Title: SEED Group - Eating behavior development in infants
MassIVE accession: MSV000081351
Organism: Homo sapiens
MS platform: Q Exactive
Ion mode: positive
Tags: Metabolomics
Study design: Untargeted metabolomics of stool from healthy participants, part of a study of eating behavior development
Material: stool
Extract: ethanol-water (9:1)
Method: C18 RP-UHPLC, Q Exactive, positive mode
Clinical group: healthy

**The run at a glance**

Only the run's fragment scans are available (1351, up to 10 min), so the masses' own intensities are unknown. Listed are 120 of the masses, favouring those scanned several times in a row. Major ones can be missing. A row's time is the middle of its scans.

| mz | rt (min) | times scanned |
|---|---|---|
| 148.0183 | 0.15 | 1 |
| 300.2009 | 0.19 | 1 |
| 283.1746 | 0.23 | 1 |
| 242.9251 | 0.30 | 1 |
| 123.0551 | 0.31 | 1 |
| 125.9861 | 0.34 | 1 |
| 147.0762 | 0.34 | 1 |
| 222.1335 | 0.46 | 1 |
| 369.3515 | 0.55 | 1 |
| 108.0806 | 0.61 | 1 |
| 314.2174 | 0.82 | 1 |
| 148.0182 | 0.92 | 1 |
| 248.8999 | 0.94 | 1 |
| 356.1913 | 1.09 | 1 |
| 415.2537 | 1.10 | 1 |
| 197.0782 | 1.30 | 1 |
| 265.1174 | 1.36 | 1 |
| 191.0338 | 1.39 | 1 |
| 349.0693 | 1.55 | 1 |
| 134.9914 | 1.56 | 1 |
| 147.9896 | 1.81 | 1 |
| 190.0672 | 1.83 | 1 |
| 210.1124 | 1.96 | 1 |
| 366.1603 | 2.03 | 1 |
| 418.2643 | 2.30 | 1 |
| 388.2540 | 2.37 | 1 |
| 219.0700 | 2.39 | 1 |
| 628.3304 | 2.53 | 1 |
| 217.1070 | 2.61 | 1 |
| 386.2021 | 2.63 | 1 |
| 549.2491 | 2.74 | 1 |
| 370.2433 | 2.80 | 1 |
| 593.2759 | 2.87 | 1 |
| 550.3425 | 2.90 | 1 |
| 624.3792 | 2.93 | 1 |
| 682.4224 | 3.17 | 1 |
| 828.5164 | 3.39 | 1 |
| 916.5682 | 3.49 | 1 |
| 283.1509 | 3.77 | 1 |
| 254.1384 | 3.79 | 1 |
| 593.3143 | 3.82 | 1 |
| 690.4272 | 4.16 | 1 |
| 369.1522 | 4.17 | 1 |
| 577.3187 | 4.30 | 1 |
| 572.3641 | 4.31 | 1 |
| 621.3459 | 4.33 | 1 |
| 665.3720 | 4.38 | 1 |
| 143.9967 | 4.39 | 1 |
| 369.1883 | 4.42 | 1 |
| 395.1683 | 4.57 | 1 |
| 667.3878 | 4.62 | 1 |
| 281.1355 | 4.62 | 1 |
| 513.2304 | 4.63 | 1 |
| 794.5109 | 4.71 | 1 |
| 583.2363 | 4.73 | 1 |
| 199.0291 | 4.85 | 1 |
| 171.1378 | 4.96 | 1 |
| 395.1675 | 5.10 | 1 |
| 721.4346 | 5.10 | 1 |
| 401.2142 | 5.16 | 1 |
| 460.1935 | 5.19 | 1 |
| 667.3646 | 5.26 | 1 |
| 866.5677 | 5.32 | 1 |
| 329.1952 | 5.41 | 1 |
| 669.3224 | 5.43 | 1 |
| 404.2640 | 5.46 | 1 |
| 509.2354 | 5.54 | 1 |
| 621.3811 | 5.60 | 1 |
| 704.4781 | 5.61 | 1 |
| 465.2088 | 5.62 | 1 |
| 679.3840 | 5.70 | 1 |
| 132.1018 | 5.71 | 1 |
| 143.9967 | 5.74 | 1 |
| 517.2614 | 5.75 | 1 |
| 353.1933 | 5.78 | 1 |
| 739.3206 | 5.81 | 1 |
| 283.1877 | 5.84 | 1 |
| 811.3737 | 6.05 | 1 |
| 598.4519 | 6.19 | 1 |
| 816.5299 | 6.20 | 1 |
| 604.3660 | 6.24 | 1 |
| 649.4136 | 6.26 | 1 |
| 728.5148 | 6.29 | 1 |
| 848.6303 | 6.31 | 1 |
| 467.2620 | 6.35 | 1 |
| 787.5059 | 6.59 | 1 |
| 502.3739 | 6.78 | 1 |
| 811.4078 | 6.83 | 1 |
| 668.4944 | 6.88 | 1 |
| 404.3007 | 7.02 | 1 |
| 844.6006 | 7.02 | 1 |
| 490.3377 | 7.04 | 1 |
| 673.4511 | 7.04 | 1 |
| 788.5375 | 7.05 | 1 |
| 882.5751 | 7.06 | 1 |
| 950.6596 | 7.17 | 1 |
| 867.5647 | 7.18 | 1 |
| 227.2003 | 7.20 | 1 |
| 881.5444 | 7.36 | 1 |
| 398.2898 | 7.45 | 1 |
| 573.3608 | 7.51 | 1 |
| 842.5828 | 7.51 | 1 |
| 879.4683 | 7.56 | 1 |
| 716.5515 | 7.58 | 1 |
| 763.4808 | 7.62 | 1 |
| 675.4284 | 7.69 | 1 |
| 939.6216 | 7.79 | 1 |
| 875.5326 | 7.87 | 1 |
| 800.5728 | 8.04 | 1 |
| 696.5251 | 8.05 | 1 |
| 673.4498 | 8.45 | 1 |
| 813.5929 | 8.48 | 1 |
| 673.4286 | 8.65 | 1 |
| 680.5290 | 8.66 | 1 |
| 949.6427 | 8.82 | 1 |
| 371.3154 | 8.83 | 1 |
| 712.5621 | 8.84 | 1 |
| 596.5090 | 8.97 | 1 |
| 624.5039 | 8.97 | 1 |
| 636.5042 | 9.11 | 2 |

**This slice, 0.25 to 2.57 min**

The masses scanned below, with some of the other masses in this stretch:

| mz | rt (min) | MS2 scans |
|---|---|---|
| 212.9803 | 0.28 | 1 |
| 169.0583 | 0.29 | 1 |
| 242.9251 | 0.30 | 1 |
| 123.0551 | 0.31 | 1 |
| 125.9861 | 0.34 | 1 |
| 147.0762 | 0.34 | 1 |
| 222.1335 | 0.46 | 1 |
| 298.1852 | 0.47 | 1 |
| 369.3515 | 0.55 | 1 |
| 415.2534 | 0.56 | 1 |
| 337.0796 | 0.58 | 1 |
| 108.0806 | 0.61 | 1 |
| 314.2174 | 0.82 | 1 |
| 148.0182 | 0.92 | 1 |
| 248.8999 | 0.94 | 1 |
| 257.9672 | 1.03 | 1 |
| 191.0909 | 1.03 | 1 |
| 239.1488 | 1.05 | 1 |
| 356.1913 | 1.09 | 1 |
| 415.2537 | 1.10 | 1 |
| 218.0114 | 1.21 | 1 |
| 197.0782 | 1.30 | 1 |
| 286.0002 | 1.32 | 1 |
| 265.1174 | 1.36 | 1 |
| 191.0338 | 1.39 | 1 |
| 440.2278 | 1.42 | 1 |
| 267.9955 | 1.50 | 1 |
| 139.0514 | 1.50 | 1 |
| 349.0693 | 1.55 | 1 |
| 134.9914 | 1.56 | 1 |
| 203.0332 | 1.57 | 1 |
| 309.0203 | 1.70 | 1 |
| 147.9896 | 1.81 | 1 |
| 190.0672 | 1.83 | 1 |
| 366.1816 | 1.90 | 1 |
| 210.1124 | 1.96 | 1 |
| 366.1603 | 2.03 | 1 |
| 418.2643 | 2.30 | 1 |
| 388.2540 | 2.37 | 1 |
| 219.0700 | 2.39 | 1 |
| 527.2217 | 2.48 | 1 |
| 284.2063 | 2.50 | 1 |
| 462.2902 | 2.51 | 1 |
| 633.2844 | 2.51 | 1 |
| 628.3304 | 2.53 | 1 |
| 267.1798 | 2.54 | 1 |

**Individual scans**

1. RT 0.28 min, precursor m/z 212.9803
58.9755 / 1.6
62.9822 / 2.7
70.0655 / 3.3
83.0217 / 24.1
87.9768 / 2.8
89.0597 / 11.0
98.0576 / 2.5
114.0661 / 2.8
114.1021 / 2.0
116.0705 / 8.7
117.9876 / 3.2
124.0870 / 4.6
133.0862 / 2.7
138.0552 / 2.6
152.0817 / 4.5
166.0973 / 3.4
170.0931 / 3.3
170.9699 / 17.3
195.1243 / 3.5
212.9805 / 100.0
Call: Neutral losses: C2H2O to 170.9699. Formula: undetermined. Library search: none.

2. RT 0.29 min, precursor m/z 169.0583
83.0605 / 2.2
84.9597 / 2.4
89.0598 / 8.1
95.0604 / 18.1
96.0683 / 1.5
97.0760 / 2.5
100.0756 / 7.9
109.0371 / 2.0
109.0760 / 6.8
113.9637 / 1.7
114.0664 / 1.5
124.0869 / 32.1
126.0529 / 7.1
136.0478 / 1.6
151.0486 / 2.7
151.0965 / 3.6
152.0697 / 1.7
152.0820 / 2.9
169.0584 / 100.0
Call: Composition C5H10N2NaO3+; not identified further. This ion alone may not settle the call.

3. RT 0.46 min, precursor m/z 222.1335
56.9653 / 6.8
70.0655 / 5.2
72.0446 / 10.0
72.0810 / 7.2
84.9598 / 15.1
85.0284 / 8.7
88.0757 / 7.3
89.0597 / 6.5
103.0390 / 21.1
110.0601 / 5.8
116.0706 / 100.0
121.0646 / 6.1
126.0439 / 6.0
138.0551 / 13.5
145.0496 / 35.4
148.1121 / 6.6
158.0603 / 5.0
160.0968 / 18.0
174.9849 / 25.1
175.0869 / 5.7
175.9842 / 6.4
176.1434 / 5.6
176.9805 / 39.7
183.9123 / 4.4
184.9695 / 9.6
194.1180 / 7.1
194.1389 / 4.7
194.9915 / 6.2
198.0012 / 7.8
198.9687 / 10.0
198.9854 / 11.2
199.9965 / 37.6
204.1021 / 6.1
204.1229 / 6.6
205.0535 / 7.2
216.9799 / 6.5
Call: Best ion formula, uncertain: C9H20NO5+. Confidence 0.82.
Peak assignments:
  70.0655: C4H8N+
  72.0446: C3H6NO+
  72.0810: C4H10N+
  85.0284: C4H5O2+
  88.0757: C4H10NO+
  89.0597: C4H9O2+
  103.0390: C4H7O3+
  110.0601: C6H8NO+
  116.0706: C5H10NO2+
  121.0646: C8H9O+
  138.0551: C7H8NO2+
  145.0496: C6H9O4+
  160.0968: C7H14NO3+ loss of C2H6O2
  194.1389: C8H20NO4+ loss of CO
  204.1229: C9H18NO4+ loss of H2O

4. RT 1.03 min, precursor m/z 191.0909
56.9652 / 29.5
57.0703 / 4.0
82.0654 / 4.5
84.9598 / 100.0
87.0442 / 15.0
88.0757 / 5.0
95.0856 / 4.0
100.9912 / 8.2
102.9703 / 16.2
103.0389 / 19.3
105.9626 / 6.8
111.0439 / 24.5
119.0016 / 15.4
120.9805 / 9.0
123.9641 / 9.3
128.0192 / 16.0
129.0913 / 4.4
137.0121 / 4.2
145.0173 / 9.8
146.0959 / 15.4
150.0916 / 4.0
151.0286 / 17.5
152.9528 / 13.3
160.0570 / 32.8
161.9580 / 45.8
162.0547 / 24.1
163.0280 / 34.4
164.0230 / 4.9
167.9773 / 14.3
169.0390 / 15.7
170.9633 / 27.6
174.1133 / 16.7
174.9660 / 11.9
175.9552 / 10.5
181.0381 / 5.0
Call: Best ion formula, uncertain: C8H15O5+. Possibly formed in the source. Much of the strong signal is not assigned to this ion.

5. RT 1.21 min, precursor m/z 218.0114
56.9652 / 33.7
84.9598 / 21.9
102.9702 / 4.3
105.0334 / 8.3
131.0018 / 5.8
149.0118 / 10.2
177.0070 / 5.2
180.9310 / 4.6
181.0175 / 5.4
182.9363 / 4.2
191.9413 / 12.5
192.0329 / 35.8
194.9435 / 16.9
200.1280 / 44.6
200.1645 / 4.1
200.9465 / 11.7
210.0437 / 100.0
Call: Probably not a sample metabolite as such: calcium adduct ion, CaC9H8NO3+. Confidence 0.51.

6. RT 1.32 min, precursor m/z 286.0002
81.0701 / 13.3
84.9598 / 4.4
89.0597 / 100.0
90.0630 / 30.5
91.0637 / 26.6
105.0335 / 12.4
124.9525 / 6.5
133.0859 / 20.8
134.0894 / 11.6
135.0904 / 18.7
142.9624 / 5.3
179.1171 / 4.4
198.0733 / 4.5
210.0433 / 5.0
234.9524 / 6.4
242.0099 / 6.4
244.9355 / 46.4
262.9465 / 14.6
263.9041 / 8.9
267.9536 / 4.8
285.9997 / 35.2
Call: Fragments with one fitting formula: 81.0701 C6H9+. Formula: undetermined. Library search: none.

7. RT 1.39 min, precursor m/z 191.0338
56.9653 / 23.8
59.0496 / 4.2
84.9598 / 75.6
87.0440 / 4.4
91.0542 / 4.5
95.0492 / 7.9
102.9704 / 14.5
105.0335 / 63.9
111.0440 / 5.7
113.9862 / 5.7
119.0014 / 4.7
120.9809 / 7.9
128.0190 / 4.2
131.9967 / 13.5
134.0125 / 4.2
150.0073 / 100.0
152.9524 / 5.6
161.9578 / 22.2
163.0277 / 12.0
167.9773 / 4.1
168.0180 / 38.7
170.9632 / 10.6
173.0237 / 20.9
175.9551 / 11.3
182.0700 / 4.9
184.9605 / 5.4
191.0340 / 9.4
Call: Best ion formula, uncertain: C10H7O4+. Much of the strong signal is not assigned to this ion.

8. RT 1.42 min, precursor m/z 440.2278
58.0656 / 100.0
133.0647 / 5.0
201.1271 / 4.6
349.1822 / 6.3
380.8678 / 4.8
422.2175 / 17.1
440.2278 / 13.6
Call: Tentatively CN(C)CC(c1ccc(OC2OC(C(=O)O)C(O)C(O)C2O)cc1)C1(O)CCCCC1 or a related isomer (C22H33NO8, [M+H]+). Confidence 0.67. Likely class: Organooxygen compounds.
Peak assignments:
  58.0656: C3H8N+
  133.0647: C9H9O+
  201.1271: C14H17O+
  422.2175: C22H32NO7+ loss of H2O
  440.2278: C22H34NO8+ (precursor)

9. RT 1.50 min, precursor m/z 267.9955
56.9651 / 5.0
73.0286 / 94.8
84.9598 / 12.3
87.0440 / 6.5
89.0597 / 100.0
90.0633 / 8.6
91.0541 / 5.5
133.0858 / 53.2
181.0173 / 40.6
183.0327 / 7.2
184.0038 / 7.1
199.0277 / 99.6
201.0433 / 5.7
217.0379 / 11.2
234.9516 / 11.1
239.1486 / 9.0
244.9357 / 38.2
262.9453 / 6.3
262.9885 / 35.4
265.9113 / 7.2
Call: Formula: undetermined. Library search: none.

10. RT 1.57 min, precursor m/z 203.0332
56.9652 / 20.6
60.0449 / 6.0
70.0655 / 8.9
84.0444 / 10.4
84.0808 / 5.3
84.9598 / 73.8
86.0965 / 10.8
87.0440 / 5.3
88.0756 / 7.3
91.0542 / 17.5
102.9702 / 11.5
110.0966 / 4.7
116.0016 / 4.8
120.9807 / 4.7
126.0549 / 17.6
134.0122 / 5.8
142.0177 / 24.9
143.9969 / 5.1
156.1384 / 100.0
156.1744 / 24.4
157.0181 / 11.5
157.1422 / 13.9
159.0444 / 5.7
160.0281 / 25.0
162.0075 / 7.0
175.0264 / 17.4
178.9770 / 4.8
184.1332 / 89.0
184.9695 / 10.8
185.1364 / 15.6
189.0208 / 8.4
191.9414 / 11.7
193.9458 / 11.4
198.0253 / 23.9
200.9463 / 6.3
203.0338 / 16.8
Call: Neutral losses: HNCO to 160.0281. Fragments with one fitting formula: 126.0549 C6H8NO2+, 91.0542 C7H7+, 84.0444 C4H6NO+, 70.0655 C4H8N+, 60.0449 C2H6NO+. Possible markers: 91.0542 (benzyl or tropylium). Formula: undetermined. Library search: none.

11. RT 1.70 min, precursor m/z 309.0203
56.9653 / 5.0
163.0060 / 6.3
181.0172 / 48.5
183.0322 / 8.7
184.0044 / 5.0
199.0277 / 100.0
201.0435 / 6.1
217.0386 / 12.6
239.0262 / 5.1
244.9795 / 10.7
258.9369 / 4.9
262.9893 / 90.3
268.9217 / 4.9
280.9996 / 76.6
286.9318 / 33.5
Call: Probably not a sample metabolite as such: calcium adduct ion, CaC11H13N2O4S+. Confidence 0.67.

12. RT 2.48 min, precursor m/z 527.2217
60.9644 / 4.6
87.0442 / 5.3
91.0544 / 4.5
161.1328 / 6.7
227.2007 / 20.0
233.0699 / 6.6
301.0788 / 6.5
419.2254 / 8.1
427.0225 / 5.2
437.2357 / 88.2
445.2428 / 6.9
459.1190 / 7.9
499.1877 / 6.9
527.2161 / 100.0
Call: Fragments with one fitting formula: 161.1328 C12H17+, 91.0544 C7H7+, 87.0442 C4H7O2+. Formula: undetermined. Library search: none.

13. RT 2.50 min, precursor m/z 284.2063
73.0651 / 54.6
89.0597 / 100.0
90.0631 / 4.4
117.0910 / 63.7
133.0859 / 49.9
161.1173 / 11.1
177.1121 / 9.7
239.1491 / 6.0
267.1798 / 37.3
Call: Tentatively 3,6,9,12,15-Pentaoxaheptadecan-1-ol, CCOCCOCCOCCOCCOCCO (C12H26O6, [M+NH4]+). Confidence 0.62. Likely class: Organooxygen compounds.
Structure candidates for C12H26O6 [M+NH4]+, most likely first:
  3,6,9,12,15-Pentaoxaheptadecan-1-ol, CCOCCOCCOCCOCCOCCO (0.62)
  not listed (0.38)
Peak assignments:
  73.0651: C4H9O+
  89.0597: C4H9O2+
  117.0910: C6H13O2+
  239.1491: C10H23O6+ loss of C2H7N
  267.1798: C12H27O6+ loss of NH3

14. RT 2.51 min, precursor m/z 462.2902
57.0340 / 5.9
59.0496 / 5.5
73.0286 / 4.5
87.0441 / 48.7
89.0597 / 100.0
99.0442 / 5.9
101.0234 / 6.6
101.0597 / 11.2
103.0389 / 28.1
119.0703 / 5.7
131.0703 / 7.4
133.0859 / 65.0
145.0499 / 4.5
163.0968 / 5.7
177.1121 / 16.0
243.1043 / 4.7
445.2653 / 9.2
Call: Ion C19H44NO11+, likely [M+NH4]+ of C19H40O11; structure open. Confidence 0.97.
Structure candidates for C19H40O11 [M+NH4]+, most likely first:
  OCCOCCOCCOCCOCCOCCOCCOCCOCC(O)CO (in silico) (0.08)
  OCCOCCOCCOCCOCCOCCOCCOCCOCCOCO (0.03)
  not listed (0.89)
Peak assignments:
  57.0340: C3H5O+
  59.0496: C3H7O+
  73.0286: C3H5O2+
  87.0441: C4H7O2+
  89.0597: C4H9O2+
  99.0442: C5H7O2+
  101.0234: C4H5O3+
  101.0597: C5H9O2+
  103.0389: C4H7O3+
  119.0703: C5H11O3+
  131.0703: C6H11O3+
  145.0499: C6H9O4+
  163.0968: C7H15O4+
  445.2653: C19H41O11+ loss of NH3

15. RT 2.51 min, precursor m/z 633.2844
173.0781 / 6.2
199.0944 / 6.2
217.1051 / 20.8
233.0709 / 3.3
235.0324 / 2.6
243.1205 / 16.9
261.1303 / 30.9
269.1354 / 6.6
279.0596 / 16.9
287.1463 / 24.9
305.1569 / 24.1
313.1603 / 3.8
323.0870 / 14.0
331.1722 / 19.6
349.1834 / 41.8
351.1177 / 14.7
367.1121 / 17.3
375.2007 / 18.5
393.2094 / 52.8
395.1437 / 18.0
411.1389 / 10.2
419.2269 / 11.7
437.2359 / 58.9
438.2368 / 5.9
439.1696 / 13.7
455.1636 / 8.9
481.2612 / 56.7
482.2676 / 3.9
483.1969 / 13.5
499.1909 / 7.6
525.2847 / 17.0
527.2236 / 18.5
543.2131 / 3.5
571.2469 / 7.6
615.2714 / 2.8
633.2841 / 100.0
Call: Best ion formula, uncertain: C27H42N6NaO10+. This ion alone may not settle the call. Confidence 0.88.
Peak assignments:
  233.0709: C15H9N2O+
  235.0324: C8H8N2NaO5+
  499.1909: C21H28N6NaO7+
  571.2469: C25H36N6NaO8+ loss of C2H6O2
  633.2841: C27H42N6NaO10+ (precursor)

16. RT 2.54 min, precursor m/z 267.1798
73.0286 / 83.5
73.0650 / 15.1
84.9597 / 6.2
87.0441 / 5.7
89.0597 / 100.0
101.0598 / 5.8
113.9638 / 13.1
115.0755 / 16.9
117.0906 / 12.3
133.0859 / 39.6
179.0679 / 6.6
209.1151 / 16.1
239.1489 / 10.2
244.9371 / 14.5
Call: Elutes with scan 13, and together they fit one molecule, C12H26O6, as [M+NH4]+ there and [M+H]+ here. Tentatively 3,6,9,12,15-Pentaoxaheptadecan-1-ol, CCOCCOCCOCCOCCOCCO (C12H26O6, [M+H]+). Confidence 0.59. Likely class: Organooxygen compounds.
Structure candidates for C12H26O6 [M+H]+, most likely first:
  3,6,9,12,15-Pentaoxaheptadecan-1-ol, CCOCCOCCOCCOCCOCCO (0.59)
  not listed (0.41)
Peak assignments:
  73.0286: C3H5O2+
  73.0650: C4H9O+
  87.0441: C4H7O2+
  89.0597: C4H9O2+
  101.0598: C5H9O2+
  115.0755: C6H11O2+
  117.0906: C6H13O2+
  239.1489: C10H23O6+ loss of C2H4

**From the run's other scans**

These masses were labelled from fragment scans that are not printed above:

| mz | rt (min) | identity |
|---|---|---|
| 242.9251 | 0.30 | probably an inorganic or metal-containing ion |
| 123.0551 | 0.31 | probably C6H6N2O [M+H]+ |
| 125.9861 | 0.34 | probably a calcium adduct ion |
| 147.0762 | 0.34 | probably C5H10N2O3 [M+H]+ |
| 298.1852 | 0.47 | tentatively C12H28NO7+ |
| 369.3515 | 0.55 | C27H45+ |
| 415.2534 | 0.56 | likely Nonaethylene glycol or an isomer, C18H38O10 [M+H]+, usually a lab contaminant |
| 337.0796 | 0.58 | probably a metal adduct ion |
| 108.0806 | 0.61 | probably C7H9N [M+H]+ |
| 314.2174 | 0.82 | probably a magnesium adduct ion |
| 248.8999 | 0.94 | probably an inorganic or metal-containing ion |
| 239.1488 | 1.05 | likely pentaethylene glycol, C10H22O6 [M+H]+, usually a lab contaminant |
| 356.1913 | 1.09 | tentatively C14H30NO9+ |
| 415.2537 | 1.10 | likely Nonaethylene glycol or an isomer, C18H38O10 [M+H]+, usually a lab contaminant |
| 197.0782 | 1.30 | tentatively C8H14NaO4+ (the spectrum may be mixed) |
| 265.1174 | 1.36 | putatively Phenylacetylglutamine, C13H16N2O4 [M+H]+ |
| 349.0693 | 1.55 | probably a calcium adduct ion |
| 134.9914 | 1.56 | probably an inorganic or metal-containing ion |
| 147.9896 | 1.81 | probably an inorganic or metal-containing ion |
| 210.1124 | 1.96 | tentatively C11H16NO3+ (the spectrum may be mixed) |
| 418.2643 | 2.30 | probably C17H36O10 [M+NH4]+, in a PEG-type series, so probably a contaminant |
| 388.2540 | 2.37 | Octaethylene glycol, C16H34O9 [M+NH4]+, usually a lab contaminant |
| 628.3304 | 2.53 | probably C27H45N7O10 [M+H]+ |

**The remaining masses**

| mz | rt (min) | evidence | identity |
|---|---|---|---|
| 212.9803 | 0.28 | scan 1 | not assigned |
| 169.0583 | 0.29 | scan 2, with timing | probably [M+Na]+ of the molecule that gives 147.0762 (C5H10N2O3) |
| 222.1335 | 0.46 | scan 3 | tentatively C9H20NO5+ |
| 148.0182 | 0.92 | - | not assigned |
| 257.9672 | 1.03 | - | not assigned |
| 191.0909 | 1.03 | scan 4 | tentatively C8H15O5+ (the spectrum may be mixed) |
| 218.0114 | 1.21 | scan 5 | probably a calcium adduct ion |
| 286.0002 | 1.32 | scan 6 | not assigned |
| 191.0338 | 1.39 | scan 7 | tentatively C10H7O4+ (the spectrum may be mixed) |
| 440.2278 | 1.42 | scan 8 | tentatively CN(C)CC(c1ccc(OC2OC(C(=O)O)C(O)C(O)C2O)cc1)C1(O)CCCCC1 or an isomer, C22H33NO8 [M+H]+ |
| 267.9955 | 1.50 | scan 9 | not assigned |
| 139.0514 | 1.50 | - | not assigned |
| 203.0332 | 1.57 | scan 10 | not assigned |
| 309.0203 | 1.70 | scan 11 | probably a calcium adduct ion |
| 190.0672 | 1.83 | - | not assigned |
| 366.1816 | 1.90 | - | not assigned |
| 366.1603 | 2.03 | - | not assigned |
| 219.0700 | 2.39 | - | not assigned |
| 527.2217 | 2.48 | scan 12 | not assigned |
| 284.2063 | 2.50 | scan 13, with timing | probably [M+NH4]+ of the molecule that gives 267.1798 (tentatively 3,6,9,12,15-Pentaoxaheptadecan-1-ol), usually a lab contaminant |
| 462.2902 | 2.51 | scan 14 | probably C19H40O11 [M+NH4]+, in a PEG-type series, so probably a contaminant |
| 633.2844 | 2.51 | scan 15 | tentatively C27H42N6NaO10+ |
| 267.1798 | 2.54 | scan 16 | tentatively 3,6,9,12,15-Pentaoxaheptadecan-1-ol, C12H26O6 [M+H]+, usually a lab contaminant |

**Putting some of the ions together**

- At 0.34 min, 2 masses probably come from one molecule, C5H10N2O3: 147.0762 [M+H]+ and 169.0583 [M+Na]+.
- At 2.54 min, 2 masses probably come from one molecule, tentatively 3,6,9,12,15-Pentaoxaheptadecan-1-ol (C12H26O6), usually a lab contaminant: 267.1798 [M+H]+ and 284.2063 [M+NH4]+.